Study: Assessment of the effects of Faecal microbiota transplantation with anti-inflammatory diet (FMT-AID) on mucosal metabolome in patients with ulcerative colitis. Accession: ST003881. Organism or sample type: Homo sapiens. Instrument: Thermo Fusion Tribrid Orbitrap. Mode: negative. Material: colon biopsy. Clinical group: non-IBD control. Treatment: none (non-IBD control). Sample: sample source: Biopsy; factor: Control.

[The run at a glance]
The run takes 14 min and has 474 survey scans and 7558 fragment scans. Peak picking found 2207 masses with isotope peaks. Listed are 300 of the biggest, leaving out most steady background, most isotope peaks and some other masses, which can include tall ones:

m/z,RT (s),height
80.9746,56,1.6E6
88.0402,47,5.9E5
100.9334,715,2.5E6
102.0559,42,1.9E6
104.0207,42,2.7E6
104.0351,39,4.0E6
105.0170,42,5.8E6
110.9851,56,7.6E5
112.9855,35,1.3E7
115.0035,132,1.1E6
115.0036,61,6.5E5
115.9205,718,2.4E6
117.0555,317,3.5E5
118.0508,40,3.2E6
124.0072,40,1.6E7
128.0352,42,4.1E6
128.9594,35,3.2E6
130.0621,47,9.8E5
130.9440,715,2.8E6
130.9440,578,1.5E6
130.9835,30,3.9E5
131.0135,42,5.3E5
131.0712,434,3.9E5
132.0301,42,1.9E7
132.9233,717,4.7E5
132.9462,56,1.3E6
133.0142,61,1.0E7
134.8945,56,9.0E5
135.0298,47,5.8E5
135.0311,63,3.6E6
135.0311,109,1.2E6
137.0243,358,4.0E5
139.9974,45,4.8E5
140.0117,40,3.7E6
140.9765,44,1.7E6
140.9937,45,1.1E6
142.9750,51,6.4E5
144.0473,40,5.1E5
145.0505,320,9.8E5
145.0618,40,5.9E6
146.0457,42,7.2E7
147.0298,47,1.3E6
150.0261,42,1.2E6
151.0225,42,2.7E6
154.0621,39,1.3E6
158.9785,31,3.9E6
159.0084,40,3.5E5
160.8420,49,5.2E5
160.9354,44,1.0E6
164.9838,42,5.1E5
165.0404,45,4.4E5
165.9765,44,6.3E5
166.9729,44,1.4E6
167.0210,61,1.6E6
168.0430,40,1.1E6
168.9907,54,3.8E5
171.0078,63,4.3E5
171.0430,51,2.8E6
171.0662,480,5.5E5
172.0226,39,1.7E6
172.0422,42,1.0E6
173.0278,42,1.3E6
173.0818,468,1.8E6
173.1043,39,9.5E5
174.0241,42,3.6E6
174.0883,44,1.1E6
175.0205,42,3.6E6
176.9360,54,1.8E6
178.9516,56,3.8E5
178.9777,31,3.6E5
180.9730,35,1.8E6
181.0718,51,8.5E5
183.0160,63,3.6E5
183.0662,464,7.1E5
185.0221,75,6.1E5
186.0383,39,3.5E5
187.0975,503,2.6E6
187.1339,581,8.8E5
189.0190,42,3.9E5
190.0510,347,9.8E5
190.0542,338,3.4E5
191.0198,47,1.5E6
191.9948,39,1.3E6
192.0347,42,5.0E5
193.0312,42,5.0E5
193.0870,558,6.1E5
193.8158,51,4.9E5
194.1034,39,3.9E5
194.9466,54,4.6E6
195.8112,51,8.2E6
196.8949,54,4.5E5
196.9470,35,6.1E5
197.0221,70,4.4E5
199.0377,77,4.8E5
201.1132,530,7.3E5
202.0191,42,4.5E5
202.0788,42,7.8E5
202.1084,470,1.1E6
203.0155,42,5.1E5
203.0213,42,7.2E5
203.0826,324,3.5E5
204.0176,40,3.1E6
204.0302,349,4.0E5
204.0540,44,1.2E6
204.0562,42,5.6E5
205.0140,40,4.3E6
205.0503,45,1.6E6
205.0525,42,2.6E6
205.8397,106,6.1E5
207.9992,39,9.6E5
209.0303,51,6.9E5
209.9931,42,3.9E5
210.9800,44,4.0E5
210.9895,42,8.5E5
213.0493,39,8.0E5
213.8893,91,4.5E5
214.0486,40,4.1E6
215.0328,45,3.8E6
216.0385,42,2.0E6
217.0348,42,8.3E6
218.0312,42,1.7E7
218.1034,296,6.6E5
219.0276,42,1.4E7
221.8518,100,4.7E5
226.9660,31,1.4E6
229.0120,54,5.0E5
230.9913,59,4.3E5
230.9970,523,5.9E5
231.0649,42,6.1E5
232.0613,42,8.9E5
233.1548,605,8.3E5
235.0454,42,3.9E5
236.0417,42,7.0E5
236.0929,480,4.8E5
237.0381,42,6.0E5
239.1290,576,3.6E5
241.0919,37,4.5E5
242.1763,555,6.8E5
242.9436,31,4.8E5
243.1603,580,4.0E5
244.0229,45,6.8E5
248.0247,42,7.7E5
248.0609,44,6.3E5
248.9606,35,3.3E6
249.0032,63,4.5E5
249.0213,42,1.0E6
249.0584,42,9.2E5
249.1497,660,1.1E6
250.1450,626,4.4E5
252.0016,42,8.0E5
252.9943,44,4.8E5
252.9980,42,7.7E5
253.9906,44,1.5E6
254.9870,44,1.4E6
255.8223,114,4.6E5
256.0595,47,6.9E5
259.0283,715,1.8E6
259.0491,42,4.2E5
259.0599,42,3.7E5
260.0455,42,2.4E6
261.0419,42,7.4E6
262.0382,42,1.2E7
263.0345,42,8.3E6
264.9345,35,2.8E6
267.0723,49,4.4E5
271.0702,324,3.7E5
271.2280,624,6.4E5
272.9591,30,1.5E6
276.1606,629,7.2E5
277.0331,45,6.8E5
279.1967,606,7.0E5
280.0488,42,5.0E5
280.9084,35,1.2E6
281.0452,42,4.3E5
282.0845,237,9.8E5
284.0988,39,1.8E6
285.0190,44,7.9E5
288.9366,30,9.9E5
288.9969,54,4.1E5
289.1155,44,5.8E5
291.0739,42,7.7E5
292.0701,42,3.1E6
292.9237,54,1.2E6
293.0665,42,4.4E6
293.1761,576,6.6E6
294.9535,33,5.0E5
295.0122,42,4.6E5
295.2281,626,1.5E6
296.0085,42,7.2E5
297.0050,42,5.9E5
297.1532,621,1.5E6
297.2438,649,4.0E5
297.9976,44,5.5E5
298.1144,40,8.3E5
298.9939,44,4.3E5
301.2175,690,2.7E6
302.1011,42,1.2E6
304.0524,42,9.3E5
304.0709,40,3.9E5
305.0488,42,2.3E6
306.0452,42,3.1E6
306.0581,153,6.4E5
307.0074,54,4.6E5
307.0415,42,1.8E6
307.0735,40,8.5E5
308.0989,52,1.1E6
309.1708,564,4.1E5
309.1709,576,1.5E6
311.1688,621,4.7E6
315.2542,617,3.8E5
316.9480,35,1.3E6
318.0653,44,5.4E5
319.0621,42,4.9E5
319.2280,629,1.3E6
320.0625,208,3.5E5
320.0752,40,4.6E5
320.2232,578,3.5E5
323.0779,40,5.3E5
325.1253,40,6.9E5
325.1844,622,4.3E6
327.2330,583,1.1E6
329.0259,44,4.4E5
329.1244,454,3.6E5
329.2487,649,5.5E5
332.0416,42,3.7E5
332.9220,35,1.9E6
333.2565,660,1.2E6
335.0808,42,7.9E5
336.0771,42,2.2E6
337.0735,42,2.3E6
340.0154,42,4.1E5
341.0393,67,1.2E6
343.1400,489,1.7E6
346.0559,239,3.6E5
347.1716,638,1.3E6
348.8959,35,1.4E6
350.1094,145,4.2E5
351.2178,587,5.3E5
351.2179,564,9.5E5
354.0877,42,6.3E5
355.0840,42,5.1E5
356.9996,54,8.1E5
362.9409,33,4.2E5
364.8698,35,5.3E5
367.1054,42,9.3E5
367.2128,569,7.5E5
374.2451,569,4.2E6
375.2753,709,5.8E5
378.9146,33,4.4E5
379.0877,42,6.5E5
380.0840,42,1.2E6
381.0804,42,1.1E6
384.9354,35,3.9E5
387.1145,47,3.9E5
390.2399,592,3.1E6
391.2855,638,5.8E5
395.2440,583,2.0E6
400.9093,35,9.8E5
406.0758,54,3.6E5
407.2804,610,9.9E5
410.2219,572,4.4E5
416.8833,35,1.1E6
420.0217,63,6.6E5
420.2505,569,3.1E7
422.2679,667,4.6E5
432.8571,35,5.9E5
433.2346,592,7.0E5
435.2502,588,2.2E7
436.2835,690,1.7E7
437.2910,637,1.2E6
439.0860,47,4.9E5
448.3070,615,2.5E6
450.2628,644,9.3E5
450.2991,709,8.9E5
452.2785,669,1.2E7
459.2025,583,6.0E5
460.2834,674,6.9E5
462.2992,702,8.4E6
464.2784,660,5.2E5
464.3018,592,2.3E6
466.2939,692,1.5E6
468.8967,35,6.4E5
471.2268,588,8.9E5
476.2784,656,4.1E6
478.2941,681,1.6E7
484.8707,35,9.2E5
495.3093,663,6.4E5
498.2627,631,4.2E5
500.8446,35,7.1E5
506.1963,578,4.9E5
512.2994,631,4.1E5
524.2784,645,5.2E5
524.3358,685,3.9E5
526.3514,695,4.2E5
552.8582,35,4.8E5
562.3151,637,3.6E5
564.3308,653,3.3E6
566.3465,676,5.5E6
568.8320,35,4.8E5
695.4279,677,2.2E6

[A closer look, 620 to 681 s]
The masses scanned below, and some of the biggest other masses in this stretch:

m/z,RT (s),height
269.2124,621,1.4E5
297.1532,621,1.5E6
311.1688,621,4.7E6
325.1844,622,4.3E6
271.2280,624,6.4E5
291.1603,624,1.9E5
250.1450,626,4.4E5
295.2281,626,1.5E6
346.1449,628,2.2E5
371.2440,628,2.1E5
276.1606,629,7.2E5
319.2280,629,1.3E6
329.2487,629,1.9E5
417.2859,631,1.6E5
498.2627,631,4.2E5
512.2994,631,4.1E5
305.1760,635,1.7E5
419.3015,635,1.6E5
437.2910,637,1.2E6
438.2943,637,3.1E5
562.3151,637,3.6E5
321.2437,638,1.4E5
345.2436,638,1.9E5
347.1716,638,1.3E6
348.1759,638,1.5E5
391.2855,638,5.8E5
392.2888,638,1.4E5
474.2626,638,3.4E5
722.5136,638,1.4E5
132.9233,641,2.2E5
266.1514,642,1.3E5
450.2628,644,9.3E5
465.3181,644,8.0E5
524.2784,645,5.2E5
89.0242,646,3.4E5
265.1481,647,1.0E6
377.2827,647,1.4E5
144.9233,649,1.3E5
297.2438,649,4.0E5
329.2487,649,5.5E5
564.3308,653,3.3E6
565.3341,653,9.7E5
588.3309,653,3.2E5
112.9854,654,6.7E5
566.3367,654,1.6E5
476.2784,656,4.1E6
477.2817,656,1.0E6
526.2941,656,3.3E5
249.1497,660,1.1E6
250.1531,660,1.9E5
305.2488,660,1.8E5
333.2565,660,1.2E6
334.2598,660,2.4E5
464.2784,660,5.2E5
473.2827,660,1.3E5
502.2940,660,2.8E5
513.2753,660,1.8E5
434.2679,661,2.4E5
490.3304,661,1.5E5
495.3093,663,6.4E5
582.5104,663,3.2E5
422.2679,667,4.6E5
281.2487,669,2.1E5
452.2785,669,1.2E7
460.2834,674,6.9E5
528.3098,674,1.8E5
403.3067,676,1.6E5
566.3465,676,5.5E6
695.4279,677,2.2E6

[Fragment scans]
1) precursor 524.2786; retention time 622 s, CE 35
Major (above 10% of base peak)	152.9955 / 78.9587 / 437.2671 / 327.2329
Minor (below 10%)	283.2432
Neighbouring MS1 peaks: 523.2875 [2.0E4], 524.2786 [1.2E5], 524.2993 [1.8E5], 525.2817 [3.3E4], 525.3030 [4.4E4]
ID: Likely formula C27H44NO7P ([M-H]-, ion C27H43NO7P-). The spectrum may be mixed.
Peak formulas, by exact mass: 327.2329 = C22H31O2- | 283.2432 = C21H31- | 152.9955 = C3H6O5P- | 78.9587 = O3P-

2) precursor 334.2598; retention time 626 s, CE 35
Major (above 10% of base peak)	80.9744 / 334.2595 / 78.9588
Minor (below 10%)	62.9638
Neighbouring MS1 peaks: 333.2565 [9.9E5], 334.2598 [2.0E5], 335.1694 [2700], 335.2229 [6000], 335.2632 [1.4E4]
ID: Likely formula C18H39O3P ([M-H]-, ion C18H38O3P-). The selected precursor is its M+1 isotope peak.

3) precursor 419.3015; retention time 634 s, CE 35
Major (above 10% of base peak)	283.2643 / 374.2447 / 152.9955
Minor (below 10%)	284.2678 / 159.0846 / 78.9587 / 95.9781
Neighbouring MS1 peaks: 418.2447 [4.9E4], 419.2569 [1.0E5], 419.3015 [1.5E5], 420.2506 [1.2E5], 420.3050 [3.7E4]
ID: Tentative composition C22H43O7-.
Peak formulas, by exact mass: 283.2643 = C18H35O2-

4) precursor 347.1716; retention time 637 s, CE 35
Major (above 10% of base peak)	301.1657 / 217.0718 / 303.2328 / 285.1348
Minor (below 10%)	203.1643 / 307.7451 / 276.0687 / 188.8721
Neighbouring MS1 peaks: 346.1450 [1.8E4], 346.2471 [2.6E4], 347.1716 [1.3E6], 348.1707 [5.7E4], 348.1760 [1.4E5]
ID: Tentative composition C16H27O8-. A better scan would help confirm this.
Peak formulas, by exact mass: 301.1657 = C15H25O6- (CH2O2 lost) | 217.0718 = C9H13O6-

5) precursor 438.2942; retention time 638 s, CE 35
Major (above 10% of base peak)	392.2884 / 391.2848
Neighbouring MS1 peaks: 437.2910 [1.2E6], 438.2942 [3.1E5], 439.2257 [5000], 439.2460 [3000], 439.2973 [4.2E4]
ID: Composition C25H41O6-; not identified further. The selected precursor is its M+1 isotope peak.

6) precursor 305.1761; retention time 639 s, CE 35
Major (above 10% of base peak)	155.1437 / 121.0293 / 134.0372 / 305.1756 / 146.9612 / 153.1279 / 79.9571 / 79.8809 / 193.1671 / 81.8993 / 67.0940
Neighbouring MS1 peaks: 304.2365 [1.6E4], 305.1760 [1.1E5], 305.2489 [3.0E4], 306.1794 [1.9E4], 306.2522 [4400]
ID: Likely Decyl hydrogen phthalate, CCCCCCCCCCOC(=O)c1ccccc1C(=O)O or a close isomer (C18H26O4, [M-H]-).
Peak formulas, by exact mass: 305.1756 = precursor | 155.1437 = C10H19O- | 153.1279 = C10H17O- | 134.0372 = C8H6O2-• | 121.0293 = C7H5O2-
Possible structures for C18H26O4 [M-H]- (probability): Monoisodecyl phthalate, CC(C)CCCCCCCOC(=O)c1ccccc1C(=O)O 7% | Decyl hydrogen phthalate, CCCCCCCCCCOC(=O)c1ccccc1C(=O)O 7% | other 86%

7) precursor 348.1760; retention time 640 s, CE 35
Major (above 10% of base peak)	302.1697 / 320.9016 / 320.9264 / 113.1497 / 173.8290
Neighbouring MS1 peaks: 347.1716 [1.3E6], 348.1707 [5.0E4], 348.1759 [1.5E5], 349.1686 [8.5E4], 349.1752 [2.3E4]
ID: Tentative composition C16H27O8-. The selected precursor is its M+1 isotope peak.

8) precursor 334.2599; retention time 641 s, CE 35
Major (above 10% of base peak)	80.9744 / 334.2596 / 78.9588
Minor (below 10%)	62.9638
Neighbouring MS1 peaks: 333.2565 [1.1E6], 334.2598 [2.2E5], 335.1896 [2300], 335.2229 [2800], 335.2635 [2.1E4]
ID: Likely formula C18H39O3P ([M-H]-, ion C18H38O3P-). The selected precursor is its M+1 isotope peak.

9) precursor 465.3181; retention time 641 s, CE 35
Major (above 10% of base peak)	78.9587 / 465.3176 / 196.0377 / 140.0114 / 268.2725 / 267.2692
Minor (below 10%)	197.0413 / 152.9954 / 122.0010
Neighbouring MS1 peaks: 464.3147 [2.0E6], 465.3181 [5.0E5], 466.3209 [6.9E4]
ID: Composition C23H47NO6P-; not identified further. Class: Glycerophospholipids. The selected precursor is its M+1 isotope peak.

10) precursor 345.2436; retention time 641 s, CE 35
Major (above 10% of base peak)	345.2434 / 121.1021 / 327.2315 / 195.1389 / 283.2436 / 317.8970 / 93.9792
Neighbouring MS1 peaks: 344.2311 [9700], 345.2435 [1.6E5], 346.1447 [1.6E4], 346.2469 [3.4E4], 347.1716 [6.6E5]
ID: A weak lead: FA 22:5;O, C22H34O3, [M-H]-.
Peak formulas, by exact mass: 345.2434 = precursor | 327.2315 = C22H31O2- (H2O lost) | 195.1389 = C12H19O2- | 121.1021 = C9H13-

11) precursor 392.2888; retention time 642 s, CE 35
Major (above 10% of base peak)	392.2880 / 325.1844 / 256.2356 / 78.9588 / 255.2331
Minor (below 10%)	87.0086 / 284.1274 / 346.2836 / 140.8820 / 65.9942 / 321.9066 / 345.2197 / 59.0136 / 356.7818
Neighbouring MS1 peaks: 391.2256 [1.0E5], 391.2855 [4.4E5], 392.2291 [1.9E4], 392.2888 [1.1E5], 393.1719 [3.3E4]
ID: Composition C24H39O4-; not identified further. The selected precursor is its M+1 isotope peak.

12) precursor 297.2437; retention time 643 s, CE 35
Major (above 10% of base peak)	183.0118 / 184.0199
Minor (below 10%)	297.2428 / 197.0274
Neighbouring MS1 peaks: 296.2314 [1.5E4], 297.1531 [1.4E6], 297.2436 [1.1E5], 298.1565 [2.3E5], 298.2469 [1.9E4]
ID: Likely formula C18H34O3 ([M-H]-, ion C18H33O3-). The spectrum may be mixed.

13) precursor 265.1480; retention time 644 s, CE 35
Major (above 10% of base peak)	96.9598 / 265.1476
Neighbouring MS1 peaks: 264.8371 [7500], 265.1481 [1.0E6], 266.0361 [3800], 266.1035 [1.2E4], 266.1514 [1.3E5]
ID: Likely Dodecyl sulfate, CCCCCCCCCCCCOS(=O)(=O)O or a close isomer (C12H26O4S, [M-H]-).
Peak formulas, by exact mass: 265.1476 = precursor | 96.9598 = HO4S-

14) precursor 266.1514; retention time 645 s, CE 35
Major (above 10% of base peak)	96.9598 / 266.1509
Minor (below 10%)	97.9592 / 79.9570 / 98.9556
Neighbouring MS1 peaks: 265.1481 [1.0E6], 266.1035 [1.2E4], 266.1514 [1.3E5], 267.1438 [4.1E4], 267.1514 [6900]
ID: Likely Dodecyl sulfate, CCCCCCCCCCCCOS(=O)(=O)O or a close isomer (C12H26O4S, [M-H]-). The selected precursor is its M+1 isotope peak.

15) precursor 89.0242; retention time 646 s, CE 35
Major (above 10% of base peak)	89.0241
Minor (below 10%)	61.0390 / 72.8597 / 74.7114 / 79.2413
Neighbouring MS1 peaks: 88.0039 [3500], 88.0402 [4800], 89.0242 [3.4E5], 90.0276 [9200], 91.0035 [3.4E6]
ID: Tentative composition C3H5O3-. A better scan would help confirm this.

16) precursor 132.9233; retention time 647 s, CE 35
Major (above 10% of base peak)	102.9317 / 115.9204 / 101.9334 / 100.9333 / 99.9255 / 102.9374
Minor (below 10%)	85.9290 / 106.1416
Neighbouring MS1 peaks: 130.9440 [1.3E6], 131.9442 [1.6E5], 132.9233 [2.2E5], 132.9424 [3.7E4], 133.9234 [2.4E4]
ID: Likely inorganic or metal-containing ion.

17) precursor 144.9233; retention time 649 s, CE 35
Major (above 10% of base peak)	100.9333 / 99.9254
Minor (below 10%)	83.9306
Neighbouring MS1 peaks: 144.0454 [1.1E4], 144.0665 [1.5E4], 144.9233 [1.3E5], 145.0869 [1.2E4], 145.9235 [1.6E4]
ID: Likely inorganic or metal-containing ion.

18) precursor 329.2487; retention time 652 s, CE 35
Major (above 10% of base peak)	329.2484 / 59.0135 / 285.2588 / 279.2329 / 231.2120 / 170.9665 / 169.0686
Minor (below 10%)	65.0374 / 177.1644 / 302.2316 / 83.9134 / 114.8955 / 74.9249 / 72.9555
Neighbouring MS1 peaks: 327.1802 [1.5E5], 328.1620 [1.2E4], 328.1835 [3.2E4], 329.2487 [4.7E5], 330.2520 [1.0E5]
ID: A weak lead: FA 22:5, C22H34O2, [M-H]-.
Peak formulas, by exact mass: 329.2484 = precursor | 285.2588 = C21H33- (CO2 lost) | 279.2329 = C18H31O2- (C4H2 lost) | 231.2120 = C17H27- (C5H6O2 lost) | 177.1644 = C13H21- | 59.0135 = C2H3O2-

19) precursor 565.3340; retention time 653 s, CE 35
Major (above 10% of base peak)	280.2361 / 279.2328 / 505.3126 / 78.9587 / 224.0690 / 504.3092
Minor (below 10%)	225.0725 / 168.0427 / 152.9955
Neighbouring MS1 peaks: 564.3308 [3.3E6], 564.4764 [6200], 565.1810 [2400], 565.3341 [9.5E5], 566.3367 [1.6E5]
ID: Composition C27H51NO9P-; not identified further. The selected precursor is its M+1 isotope peak.

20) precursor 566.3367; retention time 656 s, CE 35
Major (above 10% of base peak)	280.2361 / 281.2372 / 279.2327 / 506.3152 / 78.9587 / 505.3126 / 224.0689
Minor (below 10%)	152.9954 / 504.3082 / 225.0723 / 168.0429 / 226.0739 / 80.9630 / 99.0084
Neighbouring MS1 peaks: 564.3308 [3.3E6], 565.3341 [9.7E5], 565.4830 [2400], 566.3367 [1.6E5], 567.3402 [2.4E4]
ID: Tentative composition C27H51NO9P-. The selected precursor is its M+2 isotope peak.

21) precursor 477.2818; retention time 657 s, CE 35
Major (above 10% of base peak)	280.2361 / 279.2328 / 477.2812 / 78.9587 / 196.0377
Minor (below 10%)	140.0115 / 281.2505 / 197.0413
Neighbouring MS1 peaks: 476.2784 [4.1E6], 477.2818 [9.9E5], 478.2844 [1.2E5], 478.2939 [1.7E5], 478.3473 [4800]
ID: Composition C23H43NO7P-; not identified further. The selected precursor is its M+1 isotope peak.

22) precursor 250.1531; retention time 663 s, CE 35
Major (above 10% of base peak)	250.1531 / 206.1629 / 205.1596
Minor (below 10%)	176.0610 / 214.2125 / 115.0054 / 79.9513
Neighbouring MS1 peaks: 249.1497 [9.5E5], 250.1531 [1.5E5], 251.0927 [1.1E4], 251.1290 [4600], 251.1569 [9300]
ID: Composition C15H21O3-; not identified further. The selected precursor is its M+1 isotope peak.

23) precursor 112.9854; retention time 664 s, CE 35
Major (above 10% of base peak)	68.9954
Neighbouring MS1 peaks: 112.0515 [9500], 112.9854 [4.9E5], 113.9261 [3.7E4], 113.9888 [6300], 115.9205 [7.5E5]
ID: Likely formula C2HF3O2 ([M-H]-, ion C2F3O2-). Class: Carboxylic acids and derivatives. A better scan would help confirm this.
Peak formulas, by exact mass: 68.9954 = CF3- (CO2 lost)
Possible structures for C2HF3O2 [M-H]- (probability): Trifluoroacetic acid, O=C(O)C(F)(F)F 48% | 2,2-difluoro-2-hydroxyacetyl fluoride, O=C(F)C(O)(F)F 9% | difluoromethyl carbonofluoridate, O=C(F)OC(F)F 4% | other 39%

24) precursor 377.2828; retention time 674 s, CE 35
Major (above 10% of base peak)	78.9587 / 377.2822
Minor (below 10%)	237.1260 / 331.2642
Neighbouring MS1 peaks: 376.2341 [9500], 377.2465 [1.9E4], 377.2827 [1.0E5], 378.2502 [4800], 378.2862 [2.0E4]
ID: Likely formula C20H43O4P ([M-H]-, ion C20H42O4P-). A better scan would help confirm this.
Peak formulas, by exact mass: 377.2822 = precursor | 237.1260 = C10H22O4P- | 78.9587 = O3P-
Possible structures for C20H43O4P [M-H]- (probability): didecyl hydrogen phosphate, CCCCCCCCCCOP(=O)(O)OCCCCCCCCCC 20% | bis(3,7-dimethyloctyl) hydrogen phosphate, CC(C)CCCC(C)CCOP(=O)(O)OCCC(C)CCCC(C)C 7% | bis(8-methylnonyl) hydrogen phosphate, CC(C)CCCCCCCOP(=O)(O)OCCCCCCCC(C)C 3% | didecan-5-yl hydrogen phosphate, CCCCCC(CCCC)OP(=O)(O)OC(CCCC)CCCCC 3% | other 67%

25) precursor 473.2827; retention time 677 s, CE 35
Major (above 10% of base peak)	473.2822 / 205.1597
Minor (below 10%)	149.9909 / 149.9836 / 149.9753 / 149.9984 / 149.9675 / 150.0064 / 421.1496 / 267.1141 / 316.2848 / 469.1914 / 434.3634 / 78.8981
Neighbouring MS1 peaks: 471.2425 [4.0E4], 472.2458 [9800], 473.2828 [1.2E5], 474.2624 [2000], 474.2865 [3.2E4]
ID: Tentative composition C28H42O4P-. A better scan would help confirm this.

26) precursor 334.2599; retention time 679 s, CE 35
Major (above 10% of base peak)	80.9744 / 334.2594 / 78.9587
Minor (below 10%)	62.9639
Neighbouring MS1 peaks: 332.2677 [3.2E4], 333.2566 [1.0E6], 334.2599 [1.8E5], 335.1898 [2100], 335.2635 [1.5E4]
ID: Likely formula C18H39O3P ([M-H]-, ion C18H38O3P-). The selected precursor is its M+1 isotope peak.

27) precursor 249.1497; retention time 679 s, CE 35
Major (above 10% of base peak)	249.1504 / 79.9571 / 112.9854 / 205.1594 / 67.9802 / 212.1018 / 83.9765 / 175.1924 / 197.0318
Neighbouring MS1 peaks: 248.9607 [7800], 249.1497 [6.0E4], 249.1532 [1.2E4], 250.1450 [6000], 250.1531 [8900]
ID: Tentative composition C15H21O3-. Much of the strong signal is not assigned to this ion.

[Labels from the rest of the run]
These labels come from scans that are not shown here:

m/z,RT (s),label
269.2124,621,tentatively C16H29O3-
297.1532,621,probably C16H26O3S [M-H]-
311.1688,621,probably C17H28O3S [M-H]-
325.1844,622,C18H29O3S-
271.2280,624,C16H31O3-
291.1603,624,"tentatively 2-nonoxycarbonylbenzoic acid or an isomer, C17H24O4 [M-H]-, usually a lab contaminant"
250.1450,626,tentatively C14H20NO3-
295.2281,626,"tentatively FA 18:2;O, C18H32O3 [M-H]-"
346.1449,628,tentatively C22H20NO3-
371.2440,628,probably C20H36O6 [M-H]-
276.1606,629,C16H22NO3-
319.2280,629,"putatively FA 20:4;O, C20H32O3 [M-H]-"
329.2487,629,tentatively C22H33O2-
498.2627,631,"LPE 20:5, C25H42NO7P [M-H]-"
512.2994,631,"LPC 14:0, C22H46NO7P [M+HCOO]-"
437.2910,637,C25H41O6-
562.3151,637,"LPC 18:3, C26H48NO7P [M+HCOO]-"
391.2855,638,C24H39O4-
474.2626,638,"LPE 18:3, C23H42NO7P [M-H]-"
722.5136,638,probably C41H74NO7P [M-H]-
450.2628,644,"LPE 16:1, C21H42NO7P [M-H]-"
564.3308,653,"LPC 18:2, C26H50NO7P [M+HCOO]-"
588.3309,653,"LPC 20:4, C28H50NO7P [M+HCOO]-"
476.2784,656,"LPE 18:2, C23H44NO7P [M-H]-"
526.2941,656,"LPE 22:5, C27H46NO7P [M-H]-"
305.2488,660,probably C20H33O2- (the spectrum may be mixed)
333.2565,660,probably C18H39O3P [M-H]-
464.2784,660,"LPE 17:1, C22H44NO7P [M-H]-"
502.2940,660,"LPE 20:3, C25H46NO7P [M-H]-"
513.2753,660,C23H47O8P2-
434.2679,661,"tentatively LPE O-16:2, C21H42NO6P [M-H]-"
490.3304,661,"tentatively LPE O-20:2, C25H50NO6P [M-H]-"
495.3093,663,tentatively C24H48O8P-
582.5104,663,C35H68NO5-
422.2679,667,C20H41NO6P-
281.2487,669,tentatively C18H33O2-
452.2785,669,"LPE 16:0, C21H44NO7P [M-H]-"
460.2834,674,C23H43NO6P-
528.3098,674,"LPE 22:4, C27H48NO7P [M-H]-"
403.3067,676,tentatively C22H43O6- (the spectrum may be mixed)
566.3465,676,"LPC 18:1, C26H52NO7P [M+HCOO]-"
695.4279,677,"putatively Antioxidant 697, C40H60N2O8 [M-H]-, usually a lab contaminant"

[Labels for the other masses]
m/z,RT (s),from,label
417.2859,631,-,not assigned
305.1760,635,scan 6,"likely Decyl hydrogen phthalate or an isomer, C18H26O4 [M-H]-, usually a lab contaminant"
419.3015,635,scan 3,tentatively C22H43O7-
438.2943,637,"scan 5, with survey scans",probably an isotope peak of 437.2910
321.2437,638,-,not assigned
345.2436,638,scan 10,"tentatively FA 22:5;O, C22H34O3 [M-H]-"
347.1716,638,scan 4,tentatively C16H27O8-
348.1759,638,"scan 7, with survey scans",probably an isotope peak of 347.1716
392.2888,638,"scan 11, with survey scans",probably an isotope peak of 391.2855
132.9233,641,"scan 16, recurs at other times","probably an inorganic or metal-containing ion (perhaps background, or a peak's tail)"
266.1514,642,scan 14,perhaps an isotope peak of C12H25O4S-
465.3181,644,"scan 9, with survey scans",probably an isotope peak of 464.3147
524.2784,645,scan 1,probably C27H44NO7P [M-H]- (the spectrum may be mixed)
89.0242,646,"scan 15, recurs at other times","tentatively C3H5O3- (perhaps background, or a peak's tail)"
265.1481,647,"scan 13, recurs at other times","likely Dodecyl sulfate or an isomer, C12H26O4S [M-H]-, usually a lab contaminant (perhaps background, or a peak's tail)"
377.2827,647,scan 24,probably C20H43O4P [M-H]-
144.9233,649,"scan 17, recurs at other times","probably an inorganic or metal-containing ion (perhaps background, or a peak's tail)"
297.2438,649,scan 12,probably C18H34O3 [M-H]- (the spectrum may be mixed)
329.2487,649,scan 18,"tentatively FA 22:5, C22H34O2 [M-H]-"
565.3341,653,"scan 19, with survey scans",probably an isotope peak of 564.3308
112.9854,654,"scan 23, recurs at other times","probably C2HF3O2 [M-H]- (perhaps background, or a peak's tail)"
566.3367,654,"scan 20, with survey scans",probably an isotope peak of 564.3308
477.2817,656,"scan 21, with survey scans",probably an isotope peak of 476.2784
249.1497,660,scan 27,tentatively C15H21O3- (the spectrum may be mixed)
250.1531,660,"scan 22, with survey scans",probably an isotope peak of 249.1497
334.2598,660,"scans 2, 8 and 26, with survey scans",probably an isotope peak of 333.2565
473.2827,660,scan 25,tentatively C28H42O4P-